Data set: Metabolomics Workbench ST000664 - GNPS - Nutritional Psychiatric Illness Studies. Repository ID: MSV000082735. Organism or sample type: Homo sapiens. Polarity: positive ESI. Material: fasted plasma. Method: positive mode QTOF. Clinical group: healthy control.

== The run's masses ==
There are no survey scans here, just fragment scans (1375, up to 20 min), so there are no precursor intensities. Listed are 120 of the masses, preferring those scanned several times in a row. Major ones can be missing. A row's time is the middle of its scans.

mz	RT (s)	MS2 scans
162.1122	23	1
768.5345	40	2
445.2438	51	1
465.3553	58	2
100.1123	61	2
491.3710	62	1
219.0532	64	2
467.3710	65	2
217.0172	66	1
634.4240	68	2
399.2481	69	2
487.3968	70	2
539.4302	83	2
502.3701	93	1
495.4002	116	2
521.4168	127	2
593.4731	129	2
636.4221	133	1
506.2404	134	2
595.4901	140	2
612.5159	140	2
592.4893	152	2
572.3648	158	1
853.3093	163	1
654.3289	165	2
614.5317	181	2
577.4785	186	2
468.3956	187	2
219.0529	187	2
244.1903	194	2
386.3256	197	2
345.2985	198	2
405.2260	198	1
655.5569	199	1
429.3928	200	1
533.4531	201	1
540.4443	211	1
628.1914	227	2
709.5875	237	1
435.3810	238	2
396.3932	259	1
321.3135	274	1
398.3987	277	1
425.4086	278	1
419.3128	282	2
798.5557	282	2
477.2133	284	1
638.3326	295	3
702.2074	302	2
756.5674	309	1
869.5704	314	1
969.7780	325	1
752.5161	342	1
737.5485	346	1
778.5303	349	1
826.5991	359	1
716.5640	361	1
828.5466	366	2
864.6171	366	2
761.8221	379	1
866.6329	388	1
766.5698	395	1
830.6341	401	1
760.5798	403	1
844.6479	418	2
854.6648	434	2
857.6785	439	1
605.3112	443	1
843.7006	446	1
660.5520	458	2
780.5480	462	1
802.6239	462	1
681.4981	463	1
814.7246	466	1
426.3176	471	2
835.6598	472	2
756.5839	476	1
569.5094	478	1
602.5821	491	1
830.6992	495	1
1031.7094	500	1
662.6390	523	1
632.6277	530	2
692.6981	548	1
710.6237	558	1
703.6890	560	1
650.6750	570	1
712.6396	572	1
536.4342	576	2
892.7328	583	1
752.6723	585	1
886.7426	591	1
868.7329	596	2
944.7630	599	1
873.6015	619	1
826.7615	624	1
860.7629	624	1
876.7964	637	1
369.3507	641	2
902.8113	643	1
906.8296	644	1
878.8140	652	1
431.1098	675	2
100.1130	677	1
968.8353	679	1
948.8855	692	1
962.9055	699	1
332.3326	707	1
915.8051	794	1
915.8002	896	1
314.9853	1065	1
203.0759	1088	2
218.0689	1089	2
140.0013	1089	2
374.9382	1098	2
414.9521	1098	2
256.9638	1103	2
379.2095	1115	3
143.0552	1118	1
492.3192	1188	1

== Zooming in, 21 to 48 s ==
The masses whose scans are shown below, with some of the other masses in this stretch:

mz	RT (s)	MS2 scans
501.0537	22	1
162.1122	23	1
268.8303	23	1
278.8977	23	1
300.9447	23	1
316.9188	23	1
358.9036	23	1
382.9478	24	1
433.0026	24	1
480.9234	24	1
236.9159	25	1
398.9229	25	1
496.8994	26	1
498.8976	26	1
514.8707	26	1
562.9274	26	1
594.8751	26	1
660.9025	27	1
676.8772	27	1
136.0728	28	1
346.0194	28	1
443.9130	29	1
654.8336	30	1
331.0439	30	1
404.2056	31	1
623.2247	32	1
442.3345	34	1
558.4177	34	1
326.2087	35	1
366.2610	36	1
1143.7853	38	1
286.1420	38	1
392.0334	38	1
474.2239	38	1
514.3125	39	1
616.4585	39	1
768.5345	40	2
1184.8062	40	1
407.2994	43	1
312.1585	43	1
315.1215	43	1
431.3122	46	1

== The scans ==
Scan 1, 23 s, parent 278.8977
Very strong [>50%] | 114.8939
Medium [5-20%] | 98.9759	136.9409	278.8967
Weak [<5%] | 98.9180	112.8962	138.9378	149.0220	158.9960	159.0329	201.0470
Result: Reads as inorganic or metal-containing ion. Estimated probability 0.80.

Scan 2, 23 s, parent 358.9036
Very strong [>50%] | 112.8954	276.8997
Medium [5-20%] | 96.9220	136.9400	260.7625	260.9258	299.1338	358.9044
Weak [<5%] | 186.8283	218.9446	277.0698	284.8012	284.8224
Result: Reads as inorganic or metal-containing ion. Estimated probability 0.80.

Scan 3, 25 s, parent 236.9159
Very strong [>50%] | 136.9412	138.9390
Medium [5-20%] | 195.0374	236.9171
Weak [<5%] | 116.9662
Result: Reads as inorganic or metal-containing ion. Estimated probability 0.80.

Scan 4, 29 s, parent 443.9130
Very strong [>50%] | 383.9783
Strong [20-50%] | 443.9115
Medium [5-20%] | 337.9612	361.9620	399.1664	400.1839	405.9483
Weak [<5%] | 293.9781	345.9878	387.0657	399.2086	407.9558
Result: Reads as inorganic or metal-containing ion. Estimated probability 0.80.

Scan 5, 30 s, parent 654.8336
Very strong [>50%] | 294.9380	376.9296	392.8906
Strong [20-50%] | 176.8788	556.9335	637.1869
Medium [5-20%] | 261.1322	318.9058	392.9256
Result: Reads as inorganic or metal-containing ion. This scan alone may not settle the call. Estimated probability 0.50.

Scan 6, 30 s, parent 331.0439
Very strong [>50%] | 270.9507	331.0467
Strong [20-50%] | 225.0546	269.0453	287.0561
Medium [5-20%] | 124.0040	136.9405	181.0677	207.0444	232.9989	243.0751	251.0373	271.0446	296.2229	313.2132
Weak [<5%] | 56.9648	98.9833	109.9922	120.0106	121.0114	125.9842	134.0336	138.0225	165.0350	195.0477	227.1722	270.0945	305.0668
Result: Tentative composition C16H11O8+. This scan alone may not settle the call. Estimated probability 0.60.
Peaks:
  225.0546 C14H9O3+
  269.0453 C15H9O5+ loss of CH2O3
  287.0561 C15H11O6+ loss of CO2
  331.0467 precursor

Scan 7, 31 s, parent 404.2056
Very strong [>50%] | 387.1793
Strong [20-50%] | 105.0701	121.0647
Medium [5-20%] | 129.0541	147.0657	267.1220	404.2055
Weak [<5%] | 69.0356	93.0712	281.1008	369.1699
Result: C22H30NO6+; most likely C22H26O6 as [M+NH4]+. No structure assigned. Estimated probability 0.99.
Ranked candidates for C22H26O6 [M+NH4]+:
  Cc1ccc(C2OC3COC(c4ccc(C)cc4)OC3C(C(O)CO)O2)cc1: 0.47
  Cc1cccc(C2OC3COC(c4cccc(C)c4)OC3C(C(O)CO)O2)c1: 0.06
  Cc1ccccc1C1OC2COC(c3ccccc3C)OC2C(C(O)CO)O1: 0.05
  Cc1ccc(C2OCC(C3OC(c4ccc(C)cc4)OC3C(O)CO)O2)cc1: 0.04
  not listed: 0.38
Peaks:
  105.0701 C8H9+
  121.0647 C8H9O+
  129.0541 C6H9O3+
  147.0657 C6H11O4+
  267.1220 C14H19O5+
  369.1699 C22H25O5+ loss of H2O + NH3
  387.1793 C22H27O6+ loss of NH3
  404.2055 precursor

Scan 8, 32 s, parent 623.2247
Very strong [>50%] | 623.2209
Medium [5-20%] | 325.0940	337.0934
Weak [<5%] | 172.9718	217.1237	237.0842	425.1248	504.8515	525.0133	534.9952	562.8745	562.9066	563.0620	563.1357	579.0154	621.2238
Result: Ranked ion formulas (unconfirmed): C37H35O9+ 0.23.

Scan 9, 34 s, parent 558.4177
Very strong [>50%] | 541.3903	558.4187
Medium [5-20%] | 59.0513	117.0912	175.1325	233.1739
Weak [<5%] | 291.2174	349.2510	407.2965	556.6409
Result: Composition C27H60NO10+; not identified further. This scan alone may not settle the call.

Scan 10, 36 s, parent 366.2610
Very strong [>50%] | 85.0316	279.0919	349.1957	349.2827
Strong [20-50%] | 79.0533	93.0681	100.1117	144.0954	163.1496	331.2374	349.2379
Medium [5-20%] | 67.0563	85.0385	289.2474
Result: Mass differences fit NH3 to 349.2379. Small ions: 100.1117 C6H14N+.

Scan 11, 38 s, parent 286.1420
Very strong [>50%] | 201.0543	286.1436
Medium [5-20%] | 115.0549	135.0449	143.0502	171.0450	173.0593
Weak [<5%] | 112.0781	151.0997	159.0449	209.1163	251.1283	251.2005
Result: [M+H]+ of Piperine (C17H19NO3); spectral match. O=C(C=CC=Cc1ccc2c(c1)OCO2)N1CCCCC1.
Peaks:
  115.0549 C9H7+
  135.0449 C8H7O2+
  143.0502 C10H7O+
  159.0449 C10H7O2+
  171.0450 C11H7O2+
  173.0593 C11H9O2+ (piece *C=CC=Cc1ccc2c(c1)OCO2)
  201.0543 C12H9O3+ (piece *C(=O)C=CC=Cc1ccc2c(c1)OCO2)
  286.1436 precursor

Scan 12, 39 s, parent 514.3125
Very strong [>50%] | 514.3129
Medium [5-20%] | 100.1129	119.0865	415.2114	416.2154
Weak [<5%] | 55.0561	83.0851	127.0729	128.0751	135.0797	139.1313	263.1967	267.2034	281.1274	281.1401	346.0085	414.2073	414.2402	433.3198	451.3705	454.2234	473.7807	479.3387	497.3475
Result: Small ions: 119.0865 C9H11+, 100.1129 C6H14N+, 83.0851 C6H11+.

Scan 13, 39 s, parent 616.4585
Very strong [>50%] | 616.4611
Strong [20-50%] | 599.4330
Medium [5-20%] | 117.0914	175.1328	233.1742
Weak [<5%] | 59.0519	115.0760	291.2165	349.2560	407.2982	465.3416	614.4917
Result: Composition C30H66NO11+; not identified further. This scan alone may not settle the call.

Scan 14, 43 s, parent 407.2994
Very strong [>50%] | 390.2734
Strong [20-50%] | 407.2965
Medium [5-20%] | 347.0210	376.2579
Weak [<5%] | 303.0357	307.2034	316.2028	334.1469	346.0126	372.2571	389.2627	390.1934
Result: C22H39N4O3+; most likely C22H35N3O3 as [M+NH4]+. No structure assigned. Estimated probability 0.74.
Peaks:
  376.2579 C21H34N3O3+ loss of CH5N
  390.2734 C22H36N3O3+ loss of NH3

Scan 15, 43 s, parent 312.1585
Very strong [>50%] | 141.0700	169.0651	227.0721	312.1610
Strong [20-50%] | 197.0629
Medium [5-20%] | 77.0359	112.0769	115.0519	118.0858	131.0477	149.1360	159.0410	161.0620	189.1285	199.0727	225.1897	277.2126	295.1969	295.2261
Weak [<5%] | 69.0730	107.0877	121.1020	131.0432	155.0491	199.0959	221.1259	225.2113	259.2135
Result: Small ions: 141.0700 C11H9+, 118.0858 C5H12NO2+, 112.0769 C6H10NO+.

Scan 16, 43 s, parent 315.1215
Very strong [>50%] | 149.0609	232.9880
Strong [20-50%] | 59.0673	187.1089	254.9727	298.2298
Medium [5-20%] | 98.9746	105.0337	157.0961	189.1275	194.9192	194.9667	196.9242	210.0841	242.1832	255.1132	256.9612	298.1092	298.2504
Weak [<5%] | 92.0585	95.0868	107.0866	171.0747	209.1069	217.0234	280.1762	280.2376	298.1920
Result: Tentative composition C18H19O5+.

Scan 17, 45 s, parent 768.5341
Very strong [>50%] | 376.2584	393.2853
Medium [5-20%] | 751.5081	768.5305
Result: C42H70N7O6+; most likely C21H33N3O3 as [2M+NH4]+. No structure assigned. This ion alone may not settle the call. Estimated probability 0.71.
Peaks:
  393.2853 C21H37N4O3+
  751.5081 C42H67N6O6+ loss of NH3
  768.5305 precursor

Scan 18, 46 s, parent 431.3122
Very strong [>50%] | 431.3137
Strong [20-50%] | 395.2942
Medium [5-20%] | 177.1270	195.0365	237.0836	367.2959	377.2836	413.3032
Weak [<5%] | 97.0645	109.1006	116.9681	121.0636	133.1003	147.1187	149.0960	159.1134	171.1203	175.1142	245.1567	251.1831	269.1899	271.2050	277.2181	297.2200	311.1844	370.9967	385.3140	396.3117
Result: Tentatively CC(CCCC(C)C1CCC2C3C(O)CC4=CC(=O)CCC4(C)C3CCC12C)C(=O)O (C27H42O4, [M+H]+). Estimated probability 0.59. Class: Steroids and steroid derivatives.
Ranked candidates for C27H42O4 [M+H]+:
  CC(CCCC(C)C1CCC2C3C(O)CC4=CC(=O)CCC4(C)C3CCC12C)C(=O)O: 0.59
  CC(CCCC(C)C1(O)CCC2C3CCC4=CC(=O)CCC4(C)C3CCC21C)C(=O)O: 0.05
  CC(CCCC(C)C1C(O)CC2C3CC=C4CC(=O)CCC4(C)C3CCC21C)C(=O)O: 0.04
  not listed: 0.32
Peaks:
  97.0645 C6H9O+
  109.1006 C8H13+
  133.1003 C10H13+
  149.0960 C10H13O+
  177.1270 C12H17O+
  269.1899 C19H25O+
  271.2050 C19H27O+
  277.2181 C18H29O2+
  297.2200 C21H29O+
  377.2836 C27H37O+ loss of 3 H2O
  395.2942 C27H39O2+ loss of 2 H2O
  413.3032 C27H41O3+ loss of H2O
  431.3137 precursor

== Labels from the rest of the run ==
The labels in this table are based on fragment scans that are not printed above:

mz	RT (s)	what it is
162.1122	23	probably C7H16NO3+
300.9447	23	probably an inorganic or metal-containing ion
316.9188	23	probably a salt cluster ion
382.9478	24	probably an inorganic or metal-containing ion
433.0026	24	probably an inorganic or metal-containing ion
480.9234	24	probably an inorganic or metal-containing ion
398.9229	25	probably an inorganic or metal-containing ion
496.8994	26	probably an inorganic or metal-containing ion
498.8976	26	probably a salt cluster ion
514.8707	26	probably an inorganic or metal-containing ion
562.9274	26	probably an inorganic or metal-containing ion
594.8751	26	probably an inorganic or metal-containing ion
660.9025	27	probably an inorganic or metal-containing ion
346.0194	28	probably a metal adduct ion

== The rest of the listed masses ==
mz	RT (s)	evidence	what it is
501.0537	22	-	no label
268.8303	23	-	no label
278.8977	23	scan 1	probably an inorganic or metal-containing ion
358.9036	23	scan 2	probably an inorganic or metal-containing ion
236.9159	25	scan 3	probably an inorganic or metal-containing ion
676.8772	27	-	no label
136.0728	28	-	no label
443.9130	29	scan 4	probably an inorganic or metal-containing ion
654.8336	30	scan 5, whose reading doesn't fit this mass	no label
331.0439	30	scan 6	tentatively C16H11O8+
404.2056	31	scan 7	probably C22H26O6 [M+NH4]+
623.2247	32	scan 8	no label
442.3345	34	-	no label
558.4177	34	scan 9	probably C27H60NO10+
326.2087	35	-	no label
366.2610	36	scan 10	no label
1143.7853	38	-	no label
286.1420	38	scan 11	putatively Piperine, C17H19NO3 [M+H]+
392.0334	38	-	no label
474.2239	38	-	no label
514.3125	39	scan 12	no label
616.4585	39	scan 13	probably C30H66NO11+
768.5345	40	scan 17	probably C21H33N3O3 [2M+NH4]+
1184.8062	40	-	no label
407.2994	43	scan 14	probably C22H35N3O3 [M+NH4]+
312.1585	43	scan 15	no label
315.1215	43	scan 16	tentatively C18H19O5+
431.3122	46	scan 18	tentatively CC(CCCC(C)C1CCC2C3C(O)CC4=CC(=O)CCC4(C)C3CCC12C)C(=O)O, C27H42O4 [M+H]+